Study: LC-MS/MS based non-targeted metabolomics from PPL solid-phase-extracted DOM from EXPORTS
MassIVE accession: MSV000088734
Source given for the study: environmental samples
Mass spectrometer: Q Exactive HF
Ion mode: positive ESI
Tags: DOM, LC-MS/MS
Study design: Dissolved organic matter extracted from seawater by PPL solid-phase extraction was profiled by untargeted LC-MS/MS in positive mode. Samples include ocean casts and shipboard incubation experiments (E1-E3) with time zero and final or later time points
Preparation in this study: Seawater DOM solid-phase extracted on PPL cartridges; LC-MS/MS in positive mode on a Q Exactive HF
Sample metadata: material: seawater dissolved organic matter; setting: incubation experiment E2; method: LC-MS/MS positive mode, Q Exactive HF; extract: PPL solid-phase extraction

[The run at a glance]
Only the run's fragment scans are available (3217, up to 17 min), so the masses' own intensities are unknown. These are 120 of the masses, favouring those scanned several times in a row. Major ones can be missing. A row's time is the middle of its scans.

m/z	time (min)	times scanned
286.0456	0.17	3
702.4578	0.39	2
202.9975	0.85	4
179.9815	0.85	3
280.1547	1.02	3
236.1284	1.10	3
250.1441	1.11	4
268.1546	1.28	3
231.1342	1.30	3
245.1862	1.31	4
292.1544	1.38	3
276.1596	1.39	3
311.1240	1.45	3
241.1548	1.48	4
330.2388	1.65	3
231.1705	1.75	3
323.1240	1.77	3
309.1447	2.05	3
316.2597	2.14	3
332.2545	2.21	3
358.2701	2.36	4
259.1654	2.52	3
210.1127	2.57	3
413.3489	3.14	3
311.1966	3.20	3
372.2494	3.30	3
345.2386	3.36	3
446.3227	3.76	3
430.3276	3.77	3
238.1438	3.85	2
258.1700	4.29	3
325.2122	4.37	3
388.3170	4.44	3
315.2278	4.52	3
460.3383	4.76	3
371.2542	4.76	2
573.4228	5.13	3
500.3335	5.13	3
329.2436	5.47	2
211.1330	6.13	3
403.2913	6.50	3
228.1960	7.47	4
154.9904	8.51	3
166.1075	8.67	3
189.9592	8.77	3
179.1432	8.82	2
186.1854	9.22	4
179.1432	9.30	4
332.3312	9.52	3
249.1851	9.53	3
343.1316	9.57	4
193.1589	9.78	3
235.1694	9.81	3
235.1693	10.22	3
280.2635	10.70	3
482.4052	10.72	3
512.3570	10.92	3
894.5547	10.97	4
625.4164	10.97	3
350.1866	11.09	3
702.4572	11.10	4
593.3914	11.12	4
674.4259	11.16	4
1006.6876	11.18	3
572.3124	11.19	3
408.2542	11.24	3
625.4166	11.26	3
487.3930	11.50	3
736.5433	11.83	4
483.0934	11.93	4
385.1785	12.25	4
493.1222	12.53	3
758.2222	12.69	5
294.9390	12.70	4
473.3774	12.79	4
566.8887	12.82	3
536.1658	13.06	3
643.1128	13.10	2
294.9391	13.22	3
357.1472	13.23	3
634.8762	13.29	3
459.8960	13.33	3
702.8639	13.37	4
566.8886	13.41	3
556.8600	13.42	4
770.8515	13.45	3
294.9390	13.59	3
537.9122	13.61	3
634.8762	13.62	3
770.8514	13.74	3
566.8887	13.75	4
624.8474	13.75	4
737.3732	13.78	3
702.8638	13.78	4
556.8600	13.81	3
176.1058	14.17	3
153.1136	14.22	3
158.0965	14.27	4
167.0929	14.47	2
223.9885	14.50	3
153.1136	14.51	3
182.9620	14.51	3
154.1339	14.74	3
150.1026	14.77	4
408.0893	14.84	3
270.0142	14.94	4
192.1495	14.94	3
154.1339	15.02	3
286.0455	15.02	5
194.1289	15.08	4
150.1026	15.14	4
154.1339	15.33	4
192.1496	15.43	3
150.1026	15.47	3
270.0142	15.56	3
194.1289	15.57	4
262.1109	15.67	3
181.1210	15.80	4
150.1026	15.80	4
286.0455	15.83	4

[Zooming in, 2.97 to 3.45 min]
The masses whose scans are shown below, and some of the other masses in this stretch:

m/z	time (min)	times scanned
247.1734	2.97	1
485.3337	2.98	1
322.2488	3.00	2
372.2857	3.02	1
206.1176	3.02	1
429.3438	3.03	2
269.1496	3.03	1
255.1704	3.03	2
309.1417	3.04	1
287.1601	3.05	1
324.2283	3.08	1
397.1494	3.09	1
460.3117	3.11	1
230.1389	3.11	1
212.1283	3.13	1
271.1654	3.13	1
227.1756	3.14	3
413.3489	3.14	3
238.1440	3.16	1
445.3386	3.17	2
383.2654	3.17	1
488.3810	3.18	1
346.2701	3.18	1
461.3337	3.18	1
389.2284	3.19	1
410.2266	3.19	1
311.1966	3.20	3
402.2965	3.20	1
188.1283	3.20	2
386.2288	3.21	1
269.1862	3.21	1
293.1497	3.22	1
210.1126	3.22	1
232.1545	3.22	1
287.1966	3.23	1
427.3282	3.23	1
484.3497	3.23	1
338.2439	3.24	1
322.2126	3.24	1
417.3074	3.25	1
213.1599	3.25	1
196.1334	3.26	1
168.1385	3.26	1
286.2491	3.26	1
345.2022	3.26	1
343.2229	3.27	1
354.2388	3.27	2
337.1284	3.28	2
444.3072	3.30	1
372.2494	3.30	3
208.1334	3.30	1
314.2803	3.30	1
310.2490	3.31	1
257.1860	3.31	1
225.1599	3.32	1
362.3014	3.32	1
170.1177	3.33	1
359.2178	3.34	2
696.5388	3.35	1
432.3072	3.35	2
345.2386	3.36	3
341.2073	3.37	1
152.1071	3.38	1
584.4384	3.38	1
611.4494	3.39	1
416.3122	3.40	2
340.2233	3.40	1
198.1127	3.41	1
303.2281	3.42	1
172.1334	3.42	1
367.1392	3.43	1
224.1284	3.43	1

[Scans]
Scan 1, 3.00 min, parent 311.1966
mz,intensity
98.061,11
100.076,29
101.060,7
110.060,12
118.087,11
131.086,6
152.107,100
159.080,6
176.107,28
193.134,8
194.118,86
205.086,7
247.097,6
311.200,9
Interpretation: Tentative composition C16H27N2O4+.
Peaks:
98.061 C5H8NO+
100.076 C5H10NO+
101.060 C5H9O2+
110.060 C6H8NO+
118.087 C5H12NO2+
131.086 C10H11+
152.107 C9H14NO+
159.080 C11H11O+
176.107 C11H14NO+
193.134 C11H17N2O+
194.118 C11H16NO2+
311.200 C16H27N2O4+ precursor

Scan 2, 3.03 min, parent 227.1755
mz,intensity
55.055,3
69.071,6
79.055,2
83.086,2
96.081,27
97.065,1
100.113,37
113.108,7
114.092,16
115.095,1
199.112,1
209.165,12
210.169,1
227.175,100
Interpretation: Ion formula C12H23N2O2+; adduct and structure open.
Peaks:
55.055 C4H7+
69.071 C5H9+
79.055 C6H7+
83.086 C6H11+
96.081 C6H10N+
100.113 C6H14N+
113.108 C6H13N2+
114.092 C6H12NO+
209.165 C12H21N2O+ (H2O lost)
227.175 C12H23N2O2+ precursor

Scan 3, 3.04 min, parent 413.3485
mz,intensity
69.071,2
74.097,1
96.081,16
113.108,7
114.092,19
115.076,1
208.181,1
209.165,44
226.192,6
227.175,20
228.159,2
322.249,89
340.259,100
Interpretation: Small ions: 114.092 C6H12NO+, 113.108 C6H13N2+, 96.081 C6H10N+.

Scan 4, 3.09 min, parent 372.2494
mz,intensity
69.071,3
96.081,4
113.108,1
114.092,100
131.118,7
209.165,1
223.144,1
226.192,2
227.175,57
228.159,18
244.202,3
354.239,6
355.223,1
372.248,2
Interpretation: Tentative composition C18H34N3O5+.
Peaks:
114.092 C6H12NO+
131.118 C6H15N2O+
227.175 C12H23N2O2+
228.159 C12H22NO3+
354.239 C18H32N3O4+ (H2O lost)
372.248 C18H34N3O5+ precursor

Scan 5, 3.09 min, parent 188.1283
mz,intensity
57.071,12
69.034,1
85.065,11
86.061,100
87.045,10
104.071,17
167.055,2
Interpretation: Ion C9H18NO3+, likely [M+H]+ of C9H17NO3; structure open.
Peaks:
57.071 C4H9+
85.065 C5H9O+
86.061 C4H8NO+
87.045 C4H7O2+
104.071 C4H10NO2+ (C5H8O lost)

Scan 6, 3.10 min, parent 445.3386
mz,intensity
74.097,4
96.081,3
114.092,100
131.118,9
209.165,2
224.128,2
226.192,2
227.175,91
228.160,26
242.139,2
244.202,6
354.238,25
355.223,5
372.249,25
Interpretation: Small ions: 131.118 C6H15N2O+, 114.092 C6H12NO+. Formula candidates: C22H45N4O5+ 0.13.

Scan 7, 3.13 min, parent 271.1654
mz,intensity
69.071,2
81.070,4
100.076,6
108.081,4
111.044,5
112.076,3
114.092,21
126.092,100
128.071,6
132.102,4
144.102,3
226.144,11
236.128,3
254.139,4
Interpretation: Ion formula C13H23N2O4+; adduct and structure open.
Peaks:
100.076 C5H10NO+
111.044 C6H7O2+
114.092 C6H12NO+
126.092 C7H12NO+
128.071 C6H10NO2+
132.102 C6H14NO2+
226.144 C12H20NO3+ (CH3NO lost)
254.139 C13H20NO4+ (NH3 lost)

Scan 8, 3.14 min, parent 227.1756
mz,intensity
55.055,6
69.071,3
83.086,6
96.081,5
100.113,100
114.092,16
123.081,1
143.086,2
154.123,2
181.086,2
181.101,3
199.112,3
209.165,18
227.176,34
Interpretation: Ion formula C12H23N2O2+; adduct and structure open.
Peaks:
55.055 C4H7+
83.086 C6H11+
96.081 C6H10N+
100.113 C6H14N+
114.092 C6H12NO+
209.165 C12H21N2O+ (H2O lost)
227.176 C12H23N2O2+ precursor

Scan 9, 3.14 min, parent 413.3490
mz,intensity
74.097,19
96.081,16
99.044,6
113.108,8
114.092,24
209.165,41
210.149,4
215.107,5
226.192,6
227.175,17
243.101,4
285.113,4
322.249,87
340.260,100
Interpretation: Ion C22H45N4O3+, likely [M+H]+ of C22H44N4O3; structure open. A better scan would help confirm this.
Peaks:
74.097 C4H12N+
96.081 C6H10N+
99.044 C5H7O2+
113.108 C6H13N2+
114.092 C6H12NO+
209.165 C12H21N2O+
210.149 C12H20NO2+
215.107 C14H15O2+
226.192 C12H24N3O+
227.175 C12H23N2O2+
340.260 C18H34N3O3+ (C4H11N lost)

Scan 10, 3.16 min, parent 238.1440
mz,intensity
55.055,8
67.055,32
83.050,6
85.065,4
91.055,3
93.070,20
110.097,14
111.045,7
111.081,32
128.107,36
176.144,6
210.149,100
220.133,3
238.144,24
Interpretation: Ion formula C13H20NO3+; adduct and structure open.
Peaks:
55.055 C4H7+
67.055 C5H7+
83.050 C5H7O+
85.065 C5H9O+
93.070 C7H9+
110.097 C7H12N+
111.045 C6H7O2+
111.081 C7H11O+
128.107 C7H14NO+
176.144 C12H18N+ (CH2O3 lost)
210.149 C12H20NO2+ (CO lost)
238.144 C13H20NO3+ precursor

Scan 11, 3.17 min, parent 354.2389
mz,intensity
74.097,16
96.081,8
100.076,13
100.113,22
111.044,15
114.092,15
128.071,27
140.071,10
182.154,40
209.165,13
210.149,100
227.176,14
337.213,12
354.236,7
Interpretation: Ion formula C18H32N3O4+; adduct and structure open.
Peaks:
74.097 C4H12N+
96.081 C6H10N+
100.076 C5H10NO+
100.113 C6H14N+
111.044 C6H7O2+
114.092 C6H12NO+
128.071 C6H10NO2+
140.071 C7H10NO2+
182.154 C11H20NO+
209.165 C12H21N2O+
210.149 C12H20NO2+
227.176 C12H23N2O2+
337.213 C18H29N2O4+ (NH3 lost)
354.236 C18H32N3O4+ precursor

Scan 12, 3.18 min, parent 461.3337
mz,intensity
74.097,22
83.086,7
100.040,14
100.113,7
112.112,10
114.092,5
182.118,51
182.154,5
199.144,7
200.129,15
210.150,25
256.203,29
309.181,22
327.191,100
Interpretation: Small ions: 114.092 C6H12NO+, 112.112 C7H14N+, 100.040 C4H6NO2+, 83.086 C6H11+, 74.097 C4H12N+. Formula candidates: C22H45N4O6+ 0.09.

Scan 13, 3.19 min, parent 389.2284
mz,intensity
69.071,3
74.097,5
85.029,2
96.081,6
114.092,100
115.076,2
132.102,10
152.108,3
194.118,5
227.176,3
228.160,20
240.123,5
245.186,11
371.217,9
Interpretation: Ion C18H33N2O7+, likely [M+H]+ of C18H32N2O7; structure open.
Peaks:
74.097 C4H12N+
96.081 C6H10N+
114.092 C6H12NO+
132.102 C6H14NO2+
194.118 C11H16NO2+
228.160 C12H22NO3+
240.123 C12H18NO4+
245.186 C12H25N2O3+

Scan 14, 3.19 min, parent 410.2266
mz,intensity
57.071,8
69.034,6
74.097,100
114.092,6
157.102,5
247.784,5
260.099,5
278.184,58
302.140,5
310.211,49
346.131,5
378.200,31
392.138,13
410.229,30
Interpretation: Precursor loses C5H8O4 to 278.184. Small ions: 114.092 C6H12NO+, 74.097 C4H12N+.

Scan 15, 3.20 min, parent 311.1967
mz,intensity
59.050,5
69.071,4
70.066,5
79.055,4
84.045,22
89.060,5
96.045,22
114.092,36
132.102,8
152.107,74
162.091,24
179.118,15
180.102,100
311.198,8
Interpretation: Ion formula C16H27N2O4+; adduct and structure open.
Peaks:
59.050 C3H7O+
69.071 C5H9+
70.066 C4H8N+
79.055 C6H7+
84.045 C4H6NO+
96.045 C5H6NO+
114.092 C6H12NO+
132.102 C6H14NO2+
152.107 C9H14NO+
162.091 C10H12NO+
179.118 C10H15N2O+
180.102 C10H14NO2+
311.198 C16H27N2O4+ precursor

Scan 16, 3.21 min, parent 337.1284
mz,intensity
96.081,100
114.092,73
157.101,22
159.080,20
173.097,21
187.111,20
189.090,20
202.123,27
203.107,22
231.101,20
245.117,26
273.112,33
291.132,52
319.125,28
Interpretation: Ion C17H21O7+, likely [M+H]+ of C17H20O7; structure open.
Peaks:
157.101 C12H13+
159.080 C11H11O+
173.097 C12H13O+
203.107 C13H15O2+
245.117 C15H17O3+ (C2H4O4 lost)
273.112 C16H17O4+ (CH2O2 + H2O lost)

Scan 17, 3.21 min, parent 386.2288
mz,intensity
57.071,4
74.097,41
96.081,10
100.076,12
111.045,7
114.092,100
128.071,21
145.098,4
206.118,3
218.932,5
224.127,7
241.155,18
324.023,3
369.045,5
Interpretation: Ion C18H32N3O6+, likely [M+H]+ of C18H31N3O6; structure open. A better scan would help confirm this.
Peaks:
57.071 C4H9+
74.097 C4H12N+
96.081 C6H10N+
100.076 C5H10NO+
111.045 C6H7O2+
114.092 C6H12NO+
128.071 C6H10NO2+
145.098 C6H13N2O2+
241.155 C12H21N2O3+

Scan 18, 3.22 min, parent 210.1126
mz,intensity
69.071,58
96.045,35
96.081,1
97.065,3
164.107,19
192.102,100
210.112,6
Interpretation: Ion C11H16NO3+, likely [M+H]+ of C11H15NO3; structure open.
Chance of each structure for C11H15NO3 [M+H]+:
6-(2-oxo-1-pyridinyl)hexanoic acid, O=C(O)CCCCCn1ccccc1=O 0.09
6-(2-methylidene-5-oxopyrrol-1-yl)hexanoic acid, C=C1C=CC(=O)N1CCCCCC(=O)O 0.05
other 0.86
Peaks:
69.071 C5H9+
96.045 C5H6NO+
164.107 C10H14NO+ (CH2O2 lost)
192.102 C11H14NO2+ (H2O lost)
210.112 C11H16NO3+ precursor

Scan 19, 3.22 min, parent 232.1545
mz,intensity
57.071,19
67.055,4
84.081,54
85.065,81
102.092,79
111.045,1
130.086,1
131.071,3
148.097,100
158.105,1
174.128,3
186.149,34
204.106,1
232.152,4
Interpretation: Level 3: related to the [M+H]+ ion of Thr-C5:0, CCCCC(=O)NC(C(=O)O)C(C)O, with +C2H4 (+28.0313 Da). 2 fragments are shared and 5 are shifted. Likely C11H21NO4, observed as [M+H]+. The link is tentative.
Peaks:
57.071 C4H9+
84.081 C5H10N+
85.065 C5H9O+
102.092 C5H12NO+
148.097 C6H14NO3+ (C5H8O lost)
232.152 C11H22NO4+ precursor

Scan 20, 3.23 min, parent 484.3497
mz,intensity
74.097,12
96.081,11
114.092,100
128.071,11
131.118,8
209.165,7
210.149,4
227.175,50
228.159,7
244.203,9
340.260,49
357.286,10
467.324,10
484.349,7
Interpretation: Ion C24H46N5O5+, likely [M+H]+ of C24H45N5O5; structure open.
Chance of each structure for C24H45N5O5 [M+H]+:
NC(=O)CCCCCNC(=O)CCCCCNC(=O)CCCCCNC(=O)CCCCC(N)=O (in silico) 0.19
other 0.81
Peaks:
74.097 C4H12N+
96.081 C6H10N+
114.092 C6H12NO+
128.071 C6H10NO2+
131.118 C6H15N2O+
209.165 C12H21N2O+
210.149 C12H20NO2+
227.175 C12H23N2O2+
228.159 C12H22NO3+
244.203 C12H26N3O2+
340.260 C18H34N3O3+
357.286 C18H37N4O3+
467.324 C24H43N4O5+ (NH3 lost)
484.349 C24H46N5O5+ precursor

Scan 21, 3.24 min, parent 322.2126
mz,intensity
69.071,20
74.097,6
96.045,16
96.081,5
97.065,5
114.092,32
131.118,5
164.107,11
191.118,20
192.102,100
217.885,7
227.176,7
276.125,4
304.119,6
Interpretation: Ion formula C17H28N3O3+; adduct and structure open.
Peaks:
69.071 C5H9+
74.097 C4H12N+
96.045 C5H6NO+
96.081 C6H10N+
97.065 C6H9O+
114.092 C6H12NO+
131.118 C6H15N2O+
164.107 C10H14NO+
191.118 C11H15N2O+
192.102 C11H14NO2+
227.176 C12H23N2O2+ (C5H5NO lost)

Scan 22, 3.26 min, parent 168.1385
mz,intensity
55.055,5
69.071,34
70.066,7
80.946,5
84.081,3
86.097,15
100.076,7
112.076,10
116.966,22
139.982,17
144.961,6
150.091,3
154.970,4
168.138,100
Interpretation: Ion formula C10H18NO+; adduct and structure open.
Peaks:
55.055 C4H7+
69.071 C5H9+ (C5H9NO lost)
70.066 C4H8N+ (C6H10O lost)
84.081 C5H10N+ (C5H8O lost)
86.097 C5H12N+ (C5H6O lost)
100.076 C5H10NO+ (C5H8 lost)
112.076 C6H10NO+ (C4H8 lost)
168.138 C10H18NO+ precursor

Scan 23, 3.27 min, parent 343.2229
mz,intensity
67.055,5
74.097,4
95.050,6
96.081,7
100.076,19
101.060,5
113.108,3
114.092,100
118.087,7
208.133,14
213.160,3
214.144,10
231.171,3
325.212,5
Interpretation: Ion C17H31N2O5+, likely [M+H]+ of C17H30N2O5; structure open.
Peaks:
67.055 C5H7+
95.050 C6H7O+
96.081 C6H10N+
100.076 C5H10NO+
101.060 C5H9O2+
114.092 C6H12NO+
118.087 C5H12NO2+
208.133 C12H18NO2+
214.144 C11H20NO3+
325.212 C17H29N2O4+ (H2O lost)

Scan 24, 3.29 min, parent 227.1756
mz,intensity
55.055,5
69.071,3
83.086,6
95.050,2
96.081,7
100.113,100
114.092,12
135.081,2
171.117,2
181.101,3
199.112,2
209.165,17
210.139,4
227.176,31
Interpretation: Ion formula C12H23N2O2+; adduct and structure open. Possibly formed in the source.
Peaks:
55.055 C4H7+
83.086 C6H11+
96.081 C6H10N+
100.113 C6H14N+
114.092 C6H12NO+
209.165 C12H21N2O+ (H2O lost)
227.176 C12H23N2O2+ precursor

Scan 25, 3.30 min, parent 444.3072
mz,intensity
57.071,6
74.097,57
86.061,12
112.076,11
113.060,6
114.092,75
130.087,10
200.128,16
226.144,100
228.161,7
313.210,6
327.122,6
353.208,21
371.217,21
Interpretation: Small ions: 130.087 C6H12NO2+, 114.092 C6H12NO+, 113.060 C6H9O2+, 112.076 C6H10NO+, 86.061 C4H8NO+, 74.097 C4H12N+. Formula candidates: C22H42N3O6+ 0.44.

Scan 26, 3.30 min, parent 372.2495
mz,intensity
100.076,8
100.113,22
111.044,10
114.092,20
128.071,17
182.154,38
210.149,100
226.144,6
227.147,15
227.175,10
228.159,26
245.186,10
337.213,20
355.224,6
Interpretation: Ion formula C18H34N3O5+; adduct and structure open.
Peaks:
100.076 C5H10NO+
100.113 C6H14N+
111.044 C6H7O2+
114.092 C6H12NO+
128.071 C6H10NO2+
182.154 C11H20NO+
210.149 C12H20NO2+
226.144 C12H20NO3+
227.175 C12H23N2O2+
228.159 C12H22NO3+
245.186 C12H25N2O3+
337.213 C18H29N2O4+ (H2O + NH3 lost)
355.224 C18H31N2O5+ (NH3 lost)

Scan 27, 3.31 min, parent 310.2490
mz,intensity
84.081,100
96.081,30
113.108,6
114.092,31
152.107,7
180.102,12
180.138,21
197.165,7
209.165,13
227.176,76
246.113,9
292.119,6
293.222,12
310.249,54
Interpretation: Ion formula C17H32N3O2+; adduct and structure open.
Peaks:
84.081 C5H10N+
96.081 C6H10N+
113.108 C6H13N2+
114.092 C6H12NO+
152.107 C9H14NO+
180.102 C10H14NO2+
180.138 C11H18NO+
197.165 C11H21N2O+
209.165 C12H21N2O+
227.176 C12H23N2O2+ (C5H9N lost)
293.222 C17H29N2O2+ (NH3 lost)
310.249 C17H32N3O2+ precursor

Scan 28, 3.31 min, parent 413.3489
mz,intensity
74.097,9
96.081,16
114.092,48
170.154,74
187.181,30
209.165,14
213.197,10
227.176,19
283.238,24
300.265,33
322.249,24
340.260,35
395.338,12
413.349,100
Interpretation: Ion C22H45N4O3+, likely [M+H]+ of C22H44N4O3; structure open.
Chance of each structure for C22H44N4O3 [M+H]+:
CCCCNC(=O)CCCCCNC(=O)CCCCCNC(=O)CCCCCN (in silico) 0.11
other 0.89
Peaks:
74.097 C4H12N+
96.081 C6H10N+
114.092 C6H12NO+
170.154 C10H20NO+
187.181 C10H23N2O+
209.165 C12H21N2O+
213.197 C12H25N2O+
227.176 C12H23N2O2+
283.238 C16H31N2O2+
300.265 C16H34N3O2+
340.260 C18H34N3O3+ (C4H11N lost)
395.338 C22H43N4O2+ (H2O lost)
413.349 C22H45N4O3+ precursor

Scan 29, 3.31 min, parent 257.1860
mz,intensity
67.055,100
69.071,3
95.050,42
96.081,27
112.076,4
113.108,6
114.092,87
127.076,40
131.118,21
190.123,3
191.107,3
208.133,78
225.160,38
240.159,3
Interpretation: Ion C13H25N2O3+, likely [M+H]+ of C13H24N2O3; structure open.
Peaks:
67.055 C5H7+
95.050 C6H7O+
96.081 C6H10N+
112.076 C6H10NO+
113.108 C6H13N2+
114.092 C6H12NO+
127.076 C7H11O2+
131.118 C6H15N2O+
208.133 C12H18NO2+
225.160 C12H21N2O2+ (CH4O lost)

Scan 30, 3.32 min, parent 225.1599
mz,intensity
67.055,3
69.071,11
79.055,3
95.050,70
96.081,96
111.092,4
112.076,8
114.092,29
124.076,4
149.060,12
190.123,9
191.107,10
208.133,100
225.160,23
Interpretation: Ion formula C12H21N2O2+; adduct and structure open.
Peaks:
69.071 C5H9+
95.050 C6H7O+
96.081 C6H10N+
112.076 C6H10NO+
114.092 C6H12NO+
124.076 C7H10NO+
190.123 C12H16NO+ (H2O + NH3 lost)
208.133 C12H18NO2+ (NH3 lost)
225.160 C12H21N2O2+ precursor

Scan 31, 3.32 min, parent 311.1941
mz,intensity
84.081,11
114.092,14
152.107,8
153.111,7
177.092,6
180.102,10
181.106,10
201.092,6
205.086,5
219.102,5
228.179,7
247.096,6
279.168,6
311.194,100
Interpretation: Precursor loses CH4O to 279.168. Small ions: 114.092 C6H12NO+, 84.081 C5H10N+.

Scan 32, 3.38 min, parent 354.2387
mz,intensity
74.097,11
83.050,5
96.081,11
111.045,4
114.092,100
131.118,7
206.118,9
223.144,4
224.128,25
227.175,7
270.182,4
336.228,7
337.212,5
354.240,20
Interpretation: Ion formula C18H32N3O4+; adduct and structure open.
Peaks:
74.097 C4H12N+
83.050 C5H7O+
96.081 C6H10N+
111.045 C6H7O2+
114.092 C6H12NO+
131.118 C6H15N2O+
206.118 C12H16NO2+
224.128 C12H18NO3+
227.175 C12H23N2O2+
337.212 C18H29N2O4+ (NH3 lost)
354.240 C18H32N3O4+ precursor

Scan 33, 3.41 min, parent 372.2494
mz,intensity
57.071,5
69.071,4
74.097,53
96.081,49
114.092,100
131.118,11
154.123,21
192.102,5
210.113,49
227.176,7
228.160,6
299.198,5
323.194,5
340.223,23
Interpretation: Tentative composition C18H34N3O5+.
Peaks:
57.071 C4H9+
69.071 C5H9+
74.097 C4H12N+
96.081 C6H10N+
114.092 C6H12NO+
131.118 C6H15N2O+
154.123 C9H16NO+
192.102 C11H14NO2+
210.113 C11H16NO3+
227.176 C12H23N2O2+
228.160 C12H22NO3+
299.198 C15H27N2O4+ (C3H7NO lost)
340.223 C17H30N3O4+ (CH4O lost)

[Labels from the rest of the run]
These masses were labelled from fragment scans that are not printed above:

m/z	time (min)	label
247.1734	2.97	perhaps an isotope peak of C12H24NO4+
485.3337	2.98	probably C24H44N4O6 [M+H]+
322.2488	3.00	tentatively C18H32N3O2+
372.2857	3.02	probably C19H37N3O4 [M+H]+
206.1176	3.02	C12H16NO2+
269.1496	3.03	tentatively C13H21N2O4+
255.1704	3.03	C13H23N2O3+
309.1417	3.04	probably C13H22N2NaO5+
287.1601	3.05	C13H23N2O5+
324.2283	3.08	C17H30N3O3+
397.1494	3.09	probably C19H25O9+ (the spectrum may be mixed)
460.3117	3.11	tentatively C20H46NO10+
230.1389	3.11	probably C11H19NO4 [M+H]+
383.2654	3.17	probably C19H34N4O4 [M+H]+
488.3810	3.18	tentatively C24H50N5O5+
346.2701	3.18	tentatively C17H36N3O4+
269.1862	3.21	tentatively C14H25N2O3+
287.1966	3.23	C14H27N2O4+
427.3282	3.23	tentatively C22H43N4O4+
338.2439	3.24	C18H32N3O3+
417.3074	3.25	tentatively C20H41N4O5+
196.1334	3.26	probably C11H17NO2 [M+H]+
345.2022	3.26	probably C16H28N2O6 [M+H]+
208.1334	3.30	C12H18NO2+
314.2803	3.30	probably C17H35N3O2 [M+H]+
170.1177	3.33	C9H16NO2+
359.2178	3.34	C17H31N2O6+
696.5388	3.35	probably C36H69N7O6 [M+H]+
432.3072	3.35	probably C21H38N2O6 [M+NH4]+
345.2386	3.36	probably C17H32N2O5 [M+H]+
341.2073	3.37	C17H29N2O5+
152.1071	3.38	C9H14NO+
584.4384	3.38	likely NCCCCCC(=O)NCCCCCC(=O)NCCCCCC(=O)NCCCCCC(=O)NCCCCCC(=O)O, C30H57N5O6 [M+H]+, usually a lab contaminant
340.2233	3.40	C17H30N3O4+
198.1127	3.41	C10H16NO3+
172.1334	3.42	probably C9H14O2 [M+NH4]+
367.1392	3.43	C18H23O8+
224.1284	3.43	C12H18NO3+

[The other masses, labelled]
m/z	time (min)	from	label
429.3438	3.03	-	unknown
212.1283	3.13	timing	probably [M+H-H2O]+ of the molecule that gives 230.1389 (C11H19NO4)
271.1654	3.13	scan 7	C13H23N2O4+
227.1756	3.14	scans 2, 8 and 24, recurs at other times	C12H23N2O2+ (perhaps background, or a peak's tail)
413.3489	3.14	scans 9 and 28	probably C22H44N4O3 [M+H]+
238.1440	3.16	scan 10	C13H20NO3+
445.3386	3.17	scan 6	unknown
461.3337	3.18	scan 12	unknown
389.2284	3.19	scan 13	probably C18H32N2O7 [M+H]+
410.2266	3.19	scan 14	unknown
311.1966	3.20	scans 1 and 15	tentatively C16H27N2O4+
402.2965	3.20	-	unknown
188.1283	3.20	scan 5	probably C9H17NO3 [M+H]+
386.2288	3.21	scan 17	probably C18H31N3O6 [M+H]+
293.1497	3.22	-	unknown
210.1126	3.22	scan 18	probably C11H15NO3 [M+H]+
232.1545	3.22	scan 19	probably C11H21NO4 [M+H]+
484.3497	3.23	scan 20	probably C24H45N5O5 [M+H]+
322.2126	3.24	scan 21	C17H28N3O3+
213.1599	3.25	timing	probably [M+NH4]+ of the molecule that gives 196.1334 (C11H17NO2)
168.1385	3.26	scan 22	C10H18NO+
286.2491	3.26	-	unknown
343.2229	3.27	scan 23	probably C17H30N2O5 [M+H]+
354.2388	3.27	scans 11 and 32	C18H32N3O4+
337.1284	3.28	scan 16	probably C17H20O7 [M+H]+
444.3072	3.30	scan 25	unknown
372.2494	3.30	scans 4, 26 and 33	tentatively C18H34N3O5+
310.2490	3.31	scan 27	C17H32N3O2+
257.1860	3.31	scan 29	probably C13H24N2O3 [M+H]+
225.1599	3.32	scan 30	C12H21N2O2+
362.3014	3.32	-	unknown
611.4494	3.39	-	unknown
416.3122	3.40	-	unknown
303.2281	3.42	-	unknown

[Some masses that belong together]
- At 3.11 min, 2 masses probably come from one molecule, C11H19NO4: 230.1389 [M+H]+ and 212.1283 [M+H-H2O]+.
- At 3.26 min, 2 masses probably come from one molecule, C11H17NO2: 196.1334 [M+H]+ and 213.1599 [M+NH4]+.